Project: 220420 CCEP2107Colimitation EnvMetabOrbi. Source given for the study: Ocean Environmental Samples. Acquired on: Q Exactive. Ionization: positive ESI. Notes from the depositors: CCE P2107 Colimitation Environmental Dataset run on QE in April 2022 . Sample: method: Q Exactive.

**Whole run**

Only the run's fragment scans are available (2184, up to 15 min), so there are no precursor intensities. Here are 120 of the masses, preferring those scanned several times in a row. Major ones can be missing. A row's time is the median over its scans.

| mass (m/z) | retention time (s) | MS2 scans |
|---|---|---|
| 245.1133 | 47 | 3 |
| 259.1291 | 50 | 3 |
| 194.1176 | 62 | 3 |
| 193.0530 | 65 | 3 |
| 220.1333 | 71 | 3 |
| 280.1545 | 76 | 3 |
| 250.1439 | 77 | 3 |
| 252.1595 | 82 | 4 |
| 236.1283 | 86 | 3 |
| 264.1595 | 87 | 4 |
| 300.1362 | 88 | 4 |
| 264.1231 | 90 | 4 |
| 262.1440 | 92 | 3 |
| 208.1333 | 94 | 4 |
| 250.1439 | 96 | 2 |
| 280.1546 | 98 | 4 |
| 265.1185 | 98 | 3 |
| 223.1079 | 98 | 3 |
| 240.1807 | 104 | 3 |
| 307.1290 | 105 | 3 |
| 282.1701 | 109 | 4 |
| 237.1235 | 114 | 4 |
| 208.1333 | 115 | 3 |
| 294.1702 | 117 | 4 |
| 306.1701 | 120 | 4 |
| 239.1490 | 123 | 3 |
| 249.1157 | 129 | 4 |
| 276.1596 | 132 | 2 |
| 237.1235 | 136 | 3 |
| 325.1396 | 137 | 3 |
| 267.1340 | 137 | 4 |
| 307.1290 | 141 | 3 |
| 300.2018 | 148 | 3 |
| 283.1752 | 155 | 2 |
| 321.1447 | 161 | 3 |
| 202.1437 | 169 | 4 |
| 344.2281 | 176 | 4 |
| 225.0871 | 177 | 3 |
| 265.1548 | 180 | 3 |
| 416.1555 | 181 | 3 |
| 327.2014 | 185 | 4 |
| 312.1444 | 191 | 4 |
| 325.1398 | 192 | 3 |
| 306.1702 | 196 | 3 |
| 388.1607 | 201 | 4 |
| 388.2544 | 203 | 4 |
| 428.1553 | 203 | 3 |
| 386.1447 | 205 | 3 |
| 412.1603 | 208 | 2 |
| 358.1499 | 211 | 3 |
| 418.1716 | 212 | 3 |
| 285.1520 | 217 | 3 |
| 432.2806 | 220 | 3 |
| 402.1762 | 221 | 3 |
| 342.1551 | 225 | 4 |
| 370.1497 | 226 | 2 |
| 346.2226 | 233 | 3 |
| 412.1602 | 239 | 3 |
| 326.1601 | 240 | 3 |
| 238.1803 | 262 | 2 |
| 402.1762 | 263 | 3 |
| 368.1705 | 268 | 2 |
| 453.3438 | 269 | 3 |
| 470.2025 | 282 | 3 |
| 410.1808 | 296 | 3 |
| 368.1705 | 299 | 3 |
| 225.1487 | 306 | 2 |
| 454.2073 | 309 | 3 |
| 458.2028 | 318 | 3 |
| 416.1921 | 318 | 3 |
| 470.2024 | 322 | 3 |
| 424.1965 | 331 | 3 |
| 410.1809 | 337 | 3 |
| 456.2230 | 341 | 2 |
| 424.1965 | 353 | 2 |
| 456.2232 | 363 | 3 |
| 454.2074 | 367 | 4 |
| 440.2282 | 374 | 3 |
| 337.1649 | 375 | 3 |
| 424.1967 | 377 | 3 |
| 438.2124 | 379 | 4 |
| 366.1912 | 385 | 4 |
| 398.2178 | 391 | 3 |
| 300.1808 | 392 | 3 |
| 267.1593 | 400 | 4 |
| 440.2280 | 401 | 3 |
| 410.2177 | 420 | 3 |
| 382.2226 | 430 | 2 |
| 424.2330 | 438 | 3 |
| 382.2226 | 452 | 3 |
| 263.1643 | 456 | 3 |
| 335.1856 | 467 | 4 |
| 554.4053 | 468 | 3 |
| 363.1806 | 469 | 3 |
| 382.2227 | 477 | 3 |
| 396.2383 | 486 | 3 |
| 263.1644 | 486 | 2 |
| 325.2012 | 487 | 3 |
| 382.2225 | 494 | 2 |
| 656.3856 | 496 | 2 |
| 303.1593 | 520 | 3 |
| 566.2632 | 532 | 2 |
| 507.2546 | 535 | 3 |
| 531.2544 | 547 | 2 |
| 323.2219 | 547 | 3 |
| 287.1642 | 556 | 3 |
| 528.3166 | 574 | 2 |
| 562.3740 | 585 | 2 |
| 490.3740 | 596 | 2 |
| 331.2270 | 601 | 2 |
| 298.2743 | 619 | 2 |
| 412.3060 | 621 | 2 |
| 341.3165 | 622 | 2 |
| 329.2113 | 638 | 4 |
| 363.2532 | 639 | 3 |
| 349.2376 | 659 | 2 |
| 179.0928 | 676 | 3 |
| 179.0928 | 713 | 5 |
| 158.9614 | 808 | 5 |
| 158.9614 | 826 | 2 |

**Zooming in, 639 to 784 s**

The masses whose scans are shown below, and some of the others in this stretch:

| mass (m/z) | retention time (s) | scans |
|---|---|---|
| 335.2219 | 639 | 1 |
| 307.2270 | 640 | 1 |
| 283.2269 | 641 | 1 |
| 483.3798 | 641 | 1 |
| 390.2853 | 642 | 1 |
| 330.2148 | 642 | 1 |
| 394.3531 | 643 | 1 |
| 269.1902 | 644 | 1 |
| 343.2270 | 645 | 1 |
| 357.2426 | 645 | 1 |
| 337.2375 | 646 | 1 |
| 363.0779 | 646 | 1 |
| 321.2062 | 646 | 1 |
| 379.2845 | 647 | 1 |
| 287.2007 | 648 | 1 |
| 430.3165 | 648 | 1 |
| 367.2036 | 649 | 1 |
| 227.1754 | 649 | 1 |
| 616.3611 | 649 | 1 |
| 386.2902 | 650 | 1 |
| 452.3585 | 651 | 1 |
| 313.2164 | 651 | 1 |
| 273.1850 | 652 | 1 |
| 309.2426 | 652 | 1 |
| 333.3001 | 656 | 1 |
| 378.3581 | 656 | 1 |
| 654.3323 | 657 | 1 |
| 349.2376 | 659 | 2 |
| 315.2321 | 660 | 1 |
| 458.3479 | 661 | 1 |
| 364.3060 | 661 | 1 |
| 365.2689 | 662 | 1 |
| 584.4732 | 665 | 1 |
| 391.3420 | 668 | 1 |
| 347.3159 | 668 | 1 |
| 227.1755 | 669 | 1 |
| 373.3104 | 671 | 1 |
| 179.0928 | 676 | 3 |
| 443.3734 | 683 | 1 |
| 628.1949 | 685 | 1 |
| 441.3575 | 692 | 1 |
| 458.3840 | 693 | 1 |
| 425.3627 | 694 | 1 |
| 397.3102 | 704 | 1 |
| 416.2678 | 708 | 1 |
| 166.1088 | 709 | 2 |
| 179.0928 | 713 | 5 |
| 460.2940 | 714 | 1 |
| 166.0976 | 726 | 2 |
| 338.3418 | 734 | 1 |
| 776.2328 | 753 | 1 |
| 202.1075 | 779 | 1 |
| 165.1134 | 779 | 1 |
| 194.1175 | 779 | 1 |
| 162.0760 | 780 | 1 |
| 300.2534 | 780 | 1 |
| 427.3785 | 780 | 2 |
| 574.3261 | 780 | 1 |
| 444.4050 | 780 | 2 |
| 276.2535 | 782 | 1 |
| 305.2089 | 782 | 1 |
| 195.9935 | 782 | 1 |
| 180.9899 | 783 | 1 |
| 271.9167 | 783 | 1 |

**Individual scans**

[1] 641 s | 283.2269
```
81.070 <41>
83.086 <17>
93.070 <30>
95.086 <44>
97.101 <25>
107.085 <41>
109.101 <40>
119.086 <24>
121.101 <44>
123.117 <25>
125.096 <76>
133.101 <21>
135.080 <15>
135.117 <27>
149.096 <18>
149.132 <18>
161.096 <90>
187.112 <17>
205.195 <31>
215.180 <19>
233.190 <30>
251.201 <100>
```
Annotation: A weak lead: FA 16:2;O methyl ester, C17H30O3, [M+H]+.
Peak assignments: m/z 81.070 C6H9+ | m/z 83.086 C6H11+ | m/z 93.070 C7H9+ (C10H22O3 lost) | m/z 95.086 C7H11+ (C10H20O3 lost) | m/z 97.101 C7H13+ (C10H18O3 lost) | m/z 107.085 C8H11+ (C9H20O3 lost) | m/z 109.101 C8H13+ (C9H18O3 lost) | m/z 119.086 C9H11+ | m/z 123.117 C9H15+ (C8H16O3 lost) | m/z 125.096 C8H13O+ (C9H18O2 lost) | m/z 135.080 C9H11O+ | m/z 135.117 C10H15+ (C7H16O3 lost) | m/z 149.096 C10H13O+ | m/z 149.132 C11H17+ (C6H14O3 lost) | m/z 205.195 C15H25+ (C2H6O3 lost) | m/z 215.180 C16H23+ | m/z 233.190 C16H25O+ | m/z 251.201 C16H27O2+ (CH4O lost)

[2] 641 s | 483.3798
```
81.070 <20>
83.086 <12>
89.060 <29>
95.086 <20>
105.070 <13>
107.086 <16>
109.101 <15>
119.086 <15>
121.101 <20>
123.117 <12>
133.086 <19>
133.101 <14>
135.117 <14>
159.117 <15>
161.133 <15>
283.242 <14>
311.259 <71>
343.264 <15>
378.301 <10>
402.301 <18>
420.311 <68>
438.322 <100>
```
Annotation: Losses from the precursor: C2H7N to 438.322. Low-mass fragments fit 161.133 C12H17+, 159.117 C12H15+, 135.117 C10H15+, 123.117 C9H15+, 119.086 C9H11+, 109.101 C8H13+, 107.086 C8H11+, 105.070 C8H9+, 95.086 C7H11+, 89.060 C4H9O2+, 83.086 C6H11+, 81.070 C6H9+.

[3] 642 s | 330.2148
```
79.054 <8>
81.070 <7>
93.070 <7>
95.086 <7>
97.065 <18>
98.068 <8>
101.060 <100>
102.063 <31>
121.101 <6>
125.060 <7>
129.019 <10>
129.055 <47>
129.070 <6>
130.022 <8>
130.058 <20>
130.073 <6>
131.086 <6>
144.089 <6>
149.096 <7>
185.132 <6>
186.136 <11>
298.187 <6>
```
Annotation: The ion is C21H29O3+. What was isolated is the M+1 isotope of that ion.

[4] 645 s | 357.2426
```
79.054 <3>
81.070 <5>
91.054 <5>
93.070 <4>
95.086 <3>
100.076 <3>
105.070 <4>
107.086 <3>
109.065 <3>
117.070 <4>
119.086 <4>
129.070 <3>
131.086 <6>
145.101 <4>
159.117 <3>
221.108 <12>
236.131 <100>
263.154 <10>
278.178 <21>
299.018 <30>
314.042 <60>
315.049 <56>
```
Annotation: Tentative composition C23H33O3+. A better scan would help confirm this. Much of the strong signal is not assigned to this ion.

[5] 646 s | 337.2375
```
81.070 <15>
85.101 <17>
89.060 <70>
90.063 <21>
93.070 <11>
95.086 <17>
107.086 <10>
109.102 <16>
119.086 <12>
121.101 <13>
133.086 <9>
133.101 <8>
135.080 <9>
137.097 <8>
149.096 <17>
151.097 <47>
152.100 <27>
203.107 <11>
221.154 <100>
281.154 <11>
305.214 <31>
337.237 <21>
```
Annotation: C20H33O4+; most likely C20H32O4 as [M+H]+. No structure assigned. A better scan would help confirm this.
Peak assignments: m/z 81.070 C6H9+ | m/z 85.101 C6H13+ | m/z 93.070 C7H9+ | m/z 95.086 C7H11+ | m/z 107.086 C8H11+ | m/z 109.102 C8H13+ | m/z 119.086 C9H11+ | m/z 135.080 C9H11O+ | m/z 137.097 C9H13O+ | m/z 149.096 C10H13O+ (C10H20O3 lost) | m/z 151.097 C6H15O4+ (C14H18 lost) | m/z 221.154 C14H21O2+ (C6H12O2 lost) | m/z 337.237 C20H33O4+ precursor

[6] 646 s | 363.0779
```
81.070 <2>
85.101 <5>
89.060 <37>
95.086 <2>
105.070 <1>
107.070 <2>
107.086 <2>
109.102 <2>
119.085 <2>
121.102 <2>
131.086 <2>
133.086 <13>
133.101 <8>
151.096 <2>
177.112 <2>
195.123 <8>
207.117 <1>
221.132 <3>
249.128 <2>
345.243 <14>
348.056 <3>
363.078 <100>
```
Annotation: Low-mass fragments fit 151.096 C6H15O4+, 119.085 C9H11+, 109.102 C8H13+, 107.086 C8H11+, 107.070 C4H11O3+, 89.060 C4H9O2+, 85.101 C6H13+, 81.070 C6H9+.

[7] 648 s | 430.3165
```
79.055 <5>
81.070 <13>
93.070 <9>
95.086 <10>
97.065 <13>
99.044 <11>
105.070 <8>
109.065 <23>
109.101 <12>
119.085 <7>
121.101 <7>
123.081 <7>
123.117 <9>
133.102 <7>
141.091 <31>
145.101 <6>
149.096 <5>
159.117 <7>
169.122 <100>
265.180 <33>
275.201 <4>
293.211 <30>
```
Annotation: Tentative composition C23H44NO6+. This ion alone may not settle the call.
Peak assignments: m/z 79.055 C6H7+ | m/z 81.070 C6H9+ | m/z 93.070 C7H9+ | m/z 95.086 C7H11+ | m/z 97.065 C6H9O+ | m/z 99.044 C5H7O2+ | m/z 105.070 C8H9+ | m/z 109.065 C7H9O+ | m/z 109.101 C8H13+ | m/z 119.085 C9H11+ | m/z 123.081 C8H11O+ | m/z 123.117 C9H15+ | m/z 141.091 C8H13O2+ | m/z 149.096 C10H13O+ | m/z 159.117 C12H15+ | m/z 169.122 C10H17O2+

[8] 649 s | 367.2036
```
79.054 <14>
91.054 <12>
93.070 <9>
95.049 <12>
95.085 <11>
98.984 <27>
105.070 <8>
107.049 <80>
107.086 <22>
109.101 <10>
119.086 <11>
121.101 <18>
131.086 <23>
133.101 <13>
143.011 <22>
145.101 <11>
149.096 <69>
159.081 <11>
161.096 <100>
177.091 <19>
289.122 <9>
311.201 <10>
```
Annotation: Low-mass fragments fit 149.096 C10H13O+, 131.086 C10H11+, 119.086 C9H11+, 109.101 C8H13+, 107.086 C8H11+, 107.049 C7H7O+, 105.070 C8H9+, 95.085 C7H11+, 95.049 C6H7O+, 93.070 C7H9+, 91.054 C7H7+, 79.054 C6H7+. Ranked ion formulas (unconfirmed): C20H32O4P+ 0.22.

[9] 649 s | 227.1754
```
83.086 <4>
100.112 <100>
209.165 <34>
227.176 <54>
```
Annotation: The ion is C12H23N2O2+.
Peak assignments: m/z 83.086 C6H11+ (C6H12N2O2 lost) | m/z 100.112 C6H14N+ (C6H9NO2 lost) | m/z 209.165 C12H21N2O+ (H2O lost) | m/z 227.176 C12H23N2O2+ precursor

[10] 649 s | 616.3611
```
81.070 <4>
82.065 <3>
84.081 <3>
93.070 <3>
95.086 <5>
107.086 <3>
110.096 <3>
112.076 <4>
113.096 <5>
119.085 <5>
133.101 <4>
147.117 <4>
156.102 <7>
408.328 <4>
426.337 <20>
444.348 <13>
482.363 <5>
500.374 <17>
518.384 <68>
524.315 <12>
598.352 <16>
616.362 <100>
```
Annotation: Losses from the precursor: H2O to 598.352. Ranked ion formulas (unconfirmed): C33H55KNO7+ 0.51. If right, neutral C33H55NO7, [M+K]+. Assuming C33H55KNO7+: assigned ions: 598.352 C33H53KNO6+, 524.315 C30H47KNO4+, 518.384 C31H52NO5+, 500.374 C31H50NO4+, 482.363 C31H48NO3+, 444.348 C28H46NO3+, 426.337 C28H44NO2+, 408.328 C28H42NO+, 156.102 C8H14NO2+, 147.117 C11H15+, 119.085 C9H11+, 113.096 C7H13O+, 112.076 C6H10NO+, 110.096 C7H12N+, 107.086 C8H11+, 95.086 C7H11+, 93.070 C7H9+, 84.081 C5H10N+, 82.065 C5H8N+, 81.070 C6H9+.

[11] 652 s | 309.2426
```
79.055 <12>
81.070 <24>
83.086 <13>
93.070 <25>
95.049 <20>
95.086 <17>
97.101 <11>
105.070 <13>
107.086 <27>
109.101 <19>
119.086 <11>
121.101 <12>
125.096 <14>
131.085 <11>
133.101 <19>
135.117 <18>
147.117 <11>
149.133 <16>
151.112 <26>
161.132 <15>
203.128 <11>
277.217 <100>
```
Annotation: Likely the lipid FA 18:3;O methyl ester (C19H32O3, [M+H]+).
Peak assignments: m/z 79.055 C6H7+ | m/z 81.070 C6H9+ | m/z 83.086 C6H11+ | m/z 93.070 C7H9+ | m/z 95.049 C6H7O+ | m/z 95.086 C7H11+ | m/z 97.101 C7H13+ | m/z 105.070 C8H9+ | m/z 107.086 C8H11+ | m/z 109.101 C8H13+ | m/z 119.086 C9H11+ (C10H22O3 lost) | m/z 125.096 C8H13O+ (C11H20O2 lost) | m/z 131.085 C10H11+ | m/z 135.117 C10H15+ (C9H18O3 lost) | m/z 147.117 C11H15+ (C8H18O3 lost) | m/z 149.133 C11H17+ (C8H16O3 lost) | m/z 151.112 C10H15O+ (C9H18O2 lost) | m/z 161.132 C12H17+ (C7H16O3 lost) | m/z 277.217 C18H29O2+ (CH4O lost)

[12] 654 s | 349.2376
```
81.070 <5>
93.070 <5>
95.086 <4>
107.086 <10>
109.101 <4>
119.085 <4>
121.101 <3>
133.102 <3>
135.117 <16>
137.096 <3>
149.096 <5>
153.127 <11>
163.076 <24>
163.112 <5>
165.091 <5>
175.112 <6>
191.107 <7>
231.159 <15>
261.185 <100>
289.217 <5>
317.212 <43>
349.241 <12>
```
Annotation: C21H33O4+; most likely C21H32O4 as [M+H]+. No structure assigned.
Peak assignments: m/z 81.070 C6H9+ | m/z 93.070 C7H9+ | m/z 95.086 C7H11+ | m/z 107.086 C8H11+ | m/z 135.117 C10H15+ | m/z 149.096 C10H13O+ | m/z 153.127 C10H17O+ (C11H16O3 lost) | m/z 163.076 C10H11O2+ (C11H22O2 lost) | m/z 163.112 C11H15O+ (C10H18O3 lost) | m/z 165.091 C10H13O2+ (C11H20O2 lost) | m/z 175.112 C12H15O+ (C9H18O3 lost) | m/z 191.107 C12H15O2+ (C9H18O2 lost) | m/z 231.159 C12H23O4+ (C9H10 lost) | m/z 261.185 C17H25O2+ (C4H8O2 lost) | m/z 289.217 C19H29O2+ (C2H4O2 lost) | m/z 317.212 C20H29O3+ (CH4O lost) | m/z 349.241 C21H33O4+ precursor

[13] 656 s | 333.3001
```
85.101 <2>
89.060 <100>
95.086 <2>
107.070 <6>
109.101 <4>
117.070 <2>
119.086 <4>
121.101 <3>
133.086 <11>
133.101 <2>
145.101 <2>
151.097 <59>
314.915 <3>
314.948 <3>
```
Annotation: [M+H]+ of C19H40O4; a weak lead is 2-[2-(2-tridecoxyethoxy)ethoxy]ethanol, CCCCCCCCCCCCCOCCOCCOCCO or something close to it. Likely class: Organooxygen compounds.
Peak assignments: m/z 107.070 C4H11O3+ | m/z 151.097 C6H15O4+ (C13H26 lost)

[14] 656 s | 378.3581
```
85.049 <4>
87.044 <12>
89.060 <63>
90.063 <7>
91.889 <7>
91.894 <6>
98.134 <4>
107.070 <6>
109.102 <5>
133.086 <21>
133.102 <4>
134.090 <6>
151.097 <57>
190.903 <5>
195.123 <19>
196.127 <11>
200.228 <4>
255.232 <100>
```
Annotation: The ion is C21H48NO4+. Likely class: Organooxygen compounds.
Peak assignments: m/z 87.044 C4H7O2+ | m/z 107.070 C4H11O3+ | m/z 109.102 C8H13+ | m/z 151.097 C6H15O4+

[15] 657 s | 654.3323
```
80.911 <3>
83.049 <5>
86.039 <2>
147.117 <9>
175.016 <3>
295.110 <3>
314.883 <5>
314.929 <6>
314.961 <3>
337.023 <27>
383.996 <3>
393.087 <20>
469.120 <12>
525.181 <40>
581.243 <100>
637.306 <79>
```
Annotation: Tentatively CC(C)(C)c1ccc(OP2(=O)OCC3(CO2)COP(=O)(Oc2ccc(C(C)(C)C)cc2C(C)(C)C)OC3)c(C(C)(C)C)c1 (C33H50O8P2, [M+NH4]+). Likely class: Organic phosphoric acids and derivatives.
Peak assignments: m/z 83.049 C5H7O+ | m/z 147.117 C11H15+ | m/z 337.023 C11H15O8P2+ | m/z 393.087 C15H23O8P2+ | m/z 525.181 C25H35O8P2+ (C8H19N lost) | m/z 581.243 C29H43O8P2+ (C4H11N lost) | m/z 637.306 C33H51O8P2+ (NH3 lost)
Possible structures for C33H50O8P2 [M+NH4]+ (probability): CC(C)(C)c1ccc(OP2(=O)OCC3(CO2)COP(=O)(Oc2ccc(C(C)(C)C)cc2C(C)(C)C)OC3)c(C(C)(C)C)c1, p=0.66 | none of these, p=0.34

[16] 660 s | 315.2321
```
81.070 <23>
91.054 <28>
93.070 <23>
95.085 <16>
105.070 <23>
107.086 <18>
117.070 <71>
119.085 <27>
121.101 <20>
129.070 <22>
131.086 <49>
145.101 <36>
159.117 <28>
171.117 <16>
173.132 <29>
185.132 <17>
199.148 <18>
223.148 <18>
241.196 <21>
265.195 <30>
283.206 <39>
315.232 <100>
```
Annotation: A weak lead: FA 20:5;O methyl ester, C21H32O3, [M+H-H2O]+.
Peak assignments: m/z 81.070 C6H9+ | m/z 91.054 C7H7+ | m/z 93.070 C7H9+ | m/z 95.085 C7H11+ | m/z 105.070 C8H9+ | m/z 107.086 C8H11+ | m/z 117.070 C9H9+ (C12H22O2 lost) | m/z 119.085 C9H11+ (C12H20O2 lost) | m/z 129.070 C10H9+ (C11H22O2 lost) | m/z 131.086 C10H11+ (C11H20O2 lost) | m/z 159.117 C12H15+ (C9H16O2 lost) | m/z 171.117 C13H15+ (C8H16O2 lost) | m/z 173.132 C13H17+ (C8H14O2 lost) | m/z 185.132 C14H17+ (C7H14O2 lost) | m/z 199.148 C15H19+ (C6H12O2 lost) | m/z 241.196 C18H25+ (C3H6O2 lost) | m/z 265.195 C20H25+ | m/z 283.206 C20H27O+ (CH4O lost) | m/z 315.232 C21H31O2+ precursor

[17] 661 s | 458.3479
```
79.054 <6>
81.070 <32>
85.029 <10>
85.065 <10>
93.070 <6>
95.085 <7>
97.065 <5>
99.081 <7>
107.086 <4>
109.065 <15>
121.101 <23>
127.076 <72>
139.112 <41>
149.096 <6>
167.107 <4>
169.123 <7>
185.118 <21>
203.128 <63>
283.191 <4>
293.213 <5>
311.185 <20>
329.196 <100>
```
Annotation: C25H48NO6+; most likely C25H44O6 as [M+NH4]+. No structure assigned.
Peak assignments: m/z 79.054 C6H7+ | m/z 81.070 C6H9+ | m/z 85.029 C4H5O2+ | m/z 85.065 C5H9O+ | m/z 93.070 C7H9+ | m/z 95.085 C7H11+ | m/z 97.065 C6H9O+ | m/z 99.081 C6H11O+ | m/z 107.086 C8H11+ | m/z 109.065 C7H9O+ | m/z 127.076 C7H11O2+ | m/z 139.112 C9H15O+ | m/z 149.096 C10H13O+ | m/z 169.123 C10H17O2+ | m/z 185.118 C10H17O3+ | m/z 203.128 C10H19O4+ | m/z 329.196 C17H29O6+ (C8H19N lost)

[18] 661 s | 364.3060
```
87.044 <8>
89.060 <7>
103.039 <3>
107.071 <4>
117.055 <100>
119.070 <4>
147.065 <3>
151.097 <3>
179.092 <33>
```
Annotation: The ion is C19H42NO5+.
Peak assignments: m/z 87.044 C4H7O2+ | m/z 107.071 C4H11O3+ | m/z 117.055 C5H9O3+ | m/z 119.070 C5H11O3+ | m/z 179.092 C7H15O5+ (C12H27N lost)

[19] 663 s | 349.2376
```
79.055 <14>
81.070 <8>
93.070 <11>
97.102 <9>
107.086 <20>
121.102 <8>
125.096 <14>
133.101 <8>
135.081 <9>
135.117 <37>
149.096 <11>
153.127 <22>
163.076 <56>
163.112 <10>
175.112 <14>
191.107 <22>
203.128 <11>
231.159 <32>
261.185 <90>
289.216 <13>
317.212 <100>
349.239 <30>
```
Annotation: C21H33O4+; most likely C21H32O4 as [M+H]+. No structure assigned.
Peak assignments: m/z 79.055 C6H7+ | m/z 81.070 C6H9+ | m/z 93.070 C7H9+ | m/z 97.102 C7H13+ | m/z 107.086 C8H11+ | m/z 125.096 C8H13O+ | m/z 135.081 C9H11O+ | m/z 135.117 C10H15+ | m/z 149.096 C10H13O+ | m/z 153.127 C10H17O+ (C11H16O3 lost) | m/z 163.076 C10H11O2+ (C11H22O2 lost) | m/z 163.112 C11H15O+ (C10H18O3 lost) | m/z 175.112 C12H15O+ (C9H18O3 lost) | m/z 191.107 C12H15O2+ (C9H18O2 lost) | m/z 203.128 C10H19O4+ (C11H14 lost) | m/z 231.159 C12H23O4+ (C9H10 lost) | m/z 261.185 C17H25O2+ (C4H8O2 lost) | m/z 289.216 C19H29O2+ (C2H4O2 lost) | m/z 317.212 C20H29O3+ (CH4O lost) | m/z 349.239 C21H33O4+ precursor

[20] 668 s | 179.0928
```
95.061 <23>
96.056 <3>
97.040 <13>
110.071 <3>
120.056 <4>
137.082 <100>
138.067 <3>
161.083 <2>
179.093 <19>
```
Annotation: The ion is C8H11N4O+.
Peak assignments: m/z 95.061 C5H7N2+ (C3H4N2O lost) | m/z 97.040 C4H5N2O+ (C4H6N2 lost) | m/z 137.082 C6H9N4+ (C2H2O lost) | m/z 179.093 C8H11N4O+ precursor

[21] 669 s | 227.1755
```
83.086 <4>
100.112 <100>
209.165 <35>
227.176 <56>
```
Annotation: The ion is C12H23N2O2+.
Peak assignments: m/z 83.086 C6H11+ (C6H12N2O2 lost) | m/z 100.112 C6H14N+ (C6H9NO2 lost) | m/z 209.165 C12H21N2O+ (H2O lost) | m/z 227.176 C12H23N2O2+ precursor

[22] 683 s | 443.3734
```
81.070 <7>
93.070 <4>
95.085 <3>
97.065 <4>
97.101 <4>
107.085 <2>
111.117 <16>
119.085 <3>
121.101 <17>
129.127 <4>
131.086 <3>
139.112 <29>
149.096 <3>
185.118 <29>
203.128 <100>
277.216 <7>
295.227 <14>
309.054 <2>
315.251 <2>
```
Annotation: C26H51O5+; most likely C26H50O5 as [M+H]+. No structure assigned. Likely class: Fatty Acyls.
Peak assignments: m/z 81.070 C6H9+ | m/z 93.070 C7H9+ | m/z 111.117 C8H15+ | m/z 139.112 C9H15O+ | m/z 185.118 C10H17O3+ | m/z 203.128 C10H19O4+

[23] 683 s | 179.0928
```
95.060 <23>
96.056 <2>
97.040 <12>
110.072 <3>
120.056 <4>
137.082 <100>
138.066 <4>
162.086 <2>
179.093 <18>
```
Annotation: The ion is C8H11N4O+.
Peak assignments: m/z 95.060 C5H7N2+ (C3H4N2O lost) | m/z 97.040 C4H5N2O+ (C4H6N2 lost) | m/z 120.056 C6H6N3+ (C2H5NO lost) | m/z 137.082 C6H9N4+ (C2H2O lost) | m/z 138.066 C6H8N3O+ (C2H3N lost) | m/z 179.093 C8H11N4O+ precursor

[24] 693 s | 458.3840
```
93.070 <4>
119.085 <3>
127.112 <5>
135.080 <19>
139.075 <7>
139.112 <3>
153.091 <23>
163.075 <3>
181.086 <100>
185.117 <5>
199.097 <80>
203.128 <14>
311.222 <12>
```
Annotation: The ion is C26H52NO5+. Likely class: Fatty Acyls.
Peak assignments: m/z 93.070 C7H9+ | m/z 127.112 C8H15O+ | m/z 135.080 C9H11O+ | m/z 139.075 C8H11O2+ | m/z 153.091 C9H13O2+ | m/z 181.086 C10H13O3+ | m/z 185.117 C10H17O3+ | m/z 199.097 C10H15O4+ | m/z 203.128 C10H19O4+

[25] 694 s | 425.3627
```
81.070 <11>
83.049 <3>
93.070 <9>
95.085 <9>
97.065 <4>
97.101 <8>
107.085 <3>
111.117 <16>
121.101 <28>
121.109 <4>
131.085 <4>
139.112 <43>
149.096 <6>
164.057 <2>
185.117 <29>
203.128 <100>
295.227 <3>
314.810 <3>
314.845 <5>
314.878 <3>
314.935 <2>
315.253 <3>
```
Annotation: C26H49O4+; most likely C26H48O4 as [M+H]+. No structure assigned. Likely class: Fatty Acyls.
Peak assignments: m/z 81.070 C6H9+ | m/z 93.070 C7H9+ | m/z 95.085 C7H11+ | m/z 97.065 C6H9O+ | m/z 97.101 C7H13+ | m/z 111.117 C8H15+ | m/z 131.085 C10H11+ | m/z 139.112 C9H15O+ | m/z 149.096 C10H13O+ | m/z 185.117 C10H17O3+ | m/z 203.128 C10H19O4+

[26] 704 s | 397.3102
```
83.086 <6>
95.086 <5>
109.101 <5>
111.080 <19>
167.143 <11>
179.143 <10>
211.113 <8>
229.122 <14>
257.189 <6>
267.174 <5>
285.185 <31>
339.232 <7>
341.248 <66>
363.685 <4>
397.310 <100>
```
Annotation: Tentative composition C27H41O2+.
Peak assignments: m/z 83.086 C6H11+ | m/z 95.086 C7H11+ | m/z 109.101 C8H13+ | m/z 111.080 C7H11O+ | m/z 167.143 C11H19O+ | m/z 179.143 C12H19O+ | m/z 211.113 C15H15O+ (C12H26O lost) | m/z 229.122 C15H17O2+ (C12H24 lost) | m/z 257.189 C18H25O+ (C9H16O lost) | m/z 267.174 C19H23O+ (C8H18O lost) | m/z 285.185 C19H25O2+ (C8H16 lost) | m/z 339.232 C23H31O2+ (C4H10 lost) | m/z 341.248 C23H33O2+ (C4H8 lost) | m/z 397.310 C27H41O2+ precursor

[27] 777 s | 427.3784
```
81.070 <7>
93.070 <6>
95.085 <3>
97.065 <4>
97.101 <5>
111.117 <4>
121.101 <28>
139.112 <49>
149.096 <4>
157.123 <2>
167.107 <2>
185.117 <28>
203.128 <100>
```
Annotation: C26H51O4+; most likely C26H50O4 as [M+H]+. No structure assigned. Likely class: Fatty Acyls.
Peak assignments: m/z 81.070 C6H9+ | m/z 93.070 C7H9+ | m/z 97.101 C7H13+ | m/z 111.117 C8H15+ | m/z 139.112 C9H15O+ | m/z 149.096 C10H13O+ | m/z 185.117 C10H17O3+ | m/z 203.128 C10H19O4+
Possible structures for C26H50O4 [M+H]+ (probability): bis (2ethylhexyl) sebacate, CCCCC(CC)COC(=O)CCCCCCCCC(=O)OCC(CC)CCCC, p=0.23 | Dioctyl sebacate, CCCCCCCCOC(=O)CCCCCCCCC(=O)OCCCCCCCC, p=0.09 | 10-O-(2-ethylhexyl) 1-O-octyl decanedioate, CCCCCCCCOC(=O)CCCCCCCCC(=O)OCC(CC)CCCC, p=0.05 | bis(6-methylheptyl) decanedioate, CC(C)CCCCCOC(=O)CCCCCCCCC(=O)OCCCCCC(C)C, p=0.04 | none of these, p=0.59

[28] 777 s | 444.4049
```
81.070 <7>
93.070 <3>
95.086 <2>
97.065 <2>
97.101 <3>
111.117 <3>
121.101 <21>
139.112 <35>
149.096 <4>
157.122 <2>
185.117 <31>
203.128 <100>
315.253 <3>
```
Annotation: Elutes with scan 27, and together they fit one molecule, C26H50O4, as [M+H]+ there and [M+NH4]+ here. So this ion is probably C26H54NO4+.
Peak assignments: m/z 81.070 C6H9+ | m/z 139.112 C9H15O+ | m/z 185.117 C10H17O3+ | m/z 203.128 C10H19O4+

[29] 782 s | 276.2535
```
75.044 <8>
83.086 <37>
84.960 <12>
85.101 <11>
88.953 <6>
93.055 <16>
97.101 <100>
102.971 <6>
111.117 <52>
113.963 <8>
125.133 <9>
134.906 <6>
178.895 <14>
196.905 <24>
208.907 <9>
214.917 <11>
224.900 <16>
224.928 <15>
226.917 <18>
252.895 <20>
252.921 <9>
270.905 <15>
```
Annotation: Tentative composition C15H34NO3+.
Peak assignments: m/z 75.044 C3H7O2+ | m/z 83.086 C6H11+ | m/z 85.101 C6H13+ (C9H21NO3 lost) | m/z 93.055 C3H9O3+ (C12H25N lost) | m/z 97.101 C7H13+ | m/z 111.117 C8H15+ | m/z 125.133 C9H17+

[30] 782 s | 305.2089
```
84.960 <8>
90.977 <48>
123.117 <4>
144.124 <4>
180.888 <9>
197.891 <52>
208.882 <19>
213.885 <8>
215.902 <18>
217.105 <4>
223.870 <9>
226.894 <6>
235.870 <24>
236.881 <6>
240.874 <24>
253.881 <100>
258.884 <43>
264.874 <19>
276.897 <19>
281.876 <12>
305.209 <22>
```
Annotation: The ion is C17H30NaO3+. This ion alone may not settle the call. Much of the strong signal is not assigned to this ion.

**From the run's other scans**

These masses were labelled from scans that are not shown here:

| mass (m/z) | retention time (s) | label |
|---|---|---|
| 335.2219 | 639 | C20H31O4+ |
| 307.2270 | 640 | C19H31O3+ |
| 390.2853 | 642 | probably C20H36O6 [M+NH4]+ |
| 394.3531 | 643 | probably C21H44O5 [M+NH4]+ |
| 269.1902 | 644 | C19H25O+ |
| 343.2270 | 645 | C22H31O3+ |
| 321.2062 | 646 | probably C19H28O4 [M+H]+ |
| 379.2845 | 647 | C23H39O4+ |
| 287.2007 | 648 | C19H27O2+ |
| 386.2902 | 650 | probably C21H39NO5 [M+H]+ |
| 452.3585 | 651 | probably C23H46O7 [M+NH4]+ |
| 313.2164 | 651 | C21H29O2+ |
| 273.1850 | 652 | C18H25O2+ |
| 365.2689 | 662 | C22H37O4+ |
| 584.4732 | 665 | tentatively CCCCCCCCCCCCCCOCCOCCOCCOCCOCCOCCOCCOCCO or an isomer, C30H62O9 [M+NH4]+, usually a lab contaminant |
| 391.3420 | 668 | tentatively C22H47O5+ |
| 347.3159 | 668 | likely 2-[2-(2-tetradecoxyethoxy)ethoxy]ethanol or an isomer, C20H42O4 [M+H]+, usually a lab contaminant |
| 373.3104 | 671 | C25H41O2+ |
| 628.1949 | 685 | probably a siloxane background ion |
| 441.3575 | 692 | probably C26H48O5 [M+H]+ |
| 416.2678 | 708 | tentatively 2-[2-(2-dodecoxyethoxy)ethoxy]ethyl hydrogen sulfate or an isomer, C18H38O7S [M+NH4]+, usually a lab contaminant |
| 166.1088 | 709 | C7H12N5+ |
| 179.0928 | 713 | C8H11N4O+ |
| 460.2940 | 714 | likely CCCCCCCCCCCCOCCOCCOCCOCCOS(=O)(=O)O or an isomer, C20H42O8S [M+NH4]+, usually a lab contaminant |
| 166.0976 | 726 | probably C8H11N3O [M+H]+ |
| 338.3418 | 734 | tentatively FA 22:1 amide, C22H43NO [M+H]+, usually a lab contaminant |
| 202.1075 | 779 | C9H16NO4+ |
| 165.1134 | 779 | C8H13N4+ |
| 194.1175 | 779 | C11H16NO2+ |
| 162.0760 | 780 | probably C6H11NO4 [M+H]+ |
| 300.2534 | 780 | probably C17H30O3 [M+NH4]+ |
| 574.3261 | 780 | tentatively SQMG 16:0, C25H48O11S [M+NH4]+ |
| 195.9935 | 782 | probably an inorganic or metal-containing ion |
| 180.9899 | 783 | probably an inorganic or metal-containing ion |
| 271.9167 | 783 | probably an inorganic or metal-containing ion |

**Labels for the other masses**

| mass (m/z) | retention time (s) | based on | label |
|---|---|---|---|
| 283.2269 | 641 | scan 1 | tentatively FA 16:2;O methyl ester, C17H30O3 [M+H]+ |
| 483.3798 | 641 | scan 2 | unlabelled |
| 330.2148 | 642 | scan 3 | perhaps an isotope peak of C21H29O3+ |
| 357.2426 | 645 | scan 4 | tentatively C23H33O3+ (the spectrum may be mixed) |
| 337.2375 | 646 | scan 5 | probably C20H32O4 [M+H]+ |
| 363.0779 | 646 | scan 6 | unlabelled |
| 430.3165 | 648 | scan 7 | tentatively C23H44NO6+ |
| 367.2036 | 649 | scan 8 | unlabelled |
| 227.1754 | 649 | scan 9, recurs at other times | C12H23N2O2+ (perhaps background, or a peak's tail) |
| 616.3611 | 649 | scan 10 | unlabelled |
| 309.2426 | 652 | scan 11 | likely FA 18:3;O methyl ester, C19H32O3 [M+H]+ |
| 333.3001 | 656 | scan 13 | tentatively 2-[2-(2-tridecoxyethoxy)ethoxy]ethanol or an isomer, C19H40O4 [M+H]+, usually a lab contaminant |
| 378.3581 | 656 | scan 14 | C21H48NO4+ |
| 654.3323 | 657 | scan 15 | tentatively CC(C)(C)c1ccc(OP2(=O)OCC3(CO2)COP(=O)(Oc2ccc(C(C)(C)C)cc2C(C)(C)C)OC3)c(C(C)(C)C)c1, C33H50O8P2 [M+NH4]+, usually a lab contaminant |
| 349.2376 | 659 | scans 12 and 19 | probably C21H32O4 [M+H]+ |
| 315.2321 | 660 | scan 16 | tentatively FA 20:5;O methyl ester, C21H32O3 [M+H-H2O]+ |
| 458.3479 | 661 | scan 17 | probably C25H44O6 [M+NH4]+ |
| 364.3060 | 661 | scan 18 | C19H42NO5+ |
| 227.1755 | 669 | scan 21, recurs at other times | C12H23N2O2+ (perhaps background, or a peak's tail) |
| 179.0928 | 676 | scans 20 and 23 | C8H11N4O+ |
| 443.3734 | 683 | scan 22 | probably C26H50O5 [M+H]+ |
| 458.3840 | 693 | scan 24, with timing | probably [M+NH4]+ of the molecule that gives 441.3575 (C26H48O5) |
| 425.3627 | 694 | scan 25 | probably C26H48O4 [M+H]+ |
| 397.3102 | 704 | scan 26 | tentatively C27H41O2+ |
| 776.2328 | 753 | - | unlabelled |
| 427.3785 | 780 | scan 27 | probably C26H50O4 [M+H]+ |
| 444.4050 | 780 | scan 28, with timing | probably [M+NH4]+ of the molecule that gives 427.3785 (C26H50O4) |
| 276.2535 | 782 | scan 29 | tentatively C15H34NO3+ |
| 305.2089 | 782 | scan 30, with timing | probably [M+Na]+ of the molecule that gives 300.2534 (C17H30O3) |

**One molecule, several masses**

- At 692 s, 2 masses probably come from one molecule, C26H48O5: 441.3575 [M+H]+ and 458.3840 [M+NH4]+.
- At 780 s, 2 masses probably come from one molecule, C17H30O3: 300.2534 [M+NH4]+ and 305.2089 [M+Na]+.
- At 780 s, 2 masses probably come from one molecule, C26H50O4: 427.3785 [M+H]+ and 444.4050 [M+NH4]+.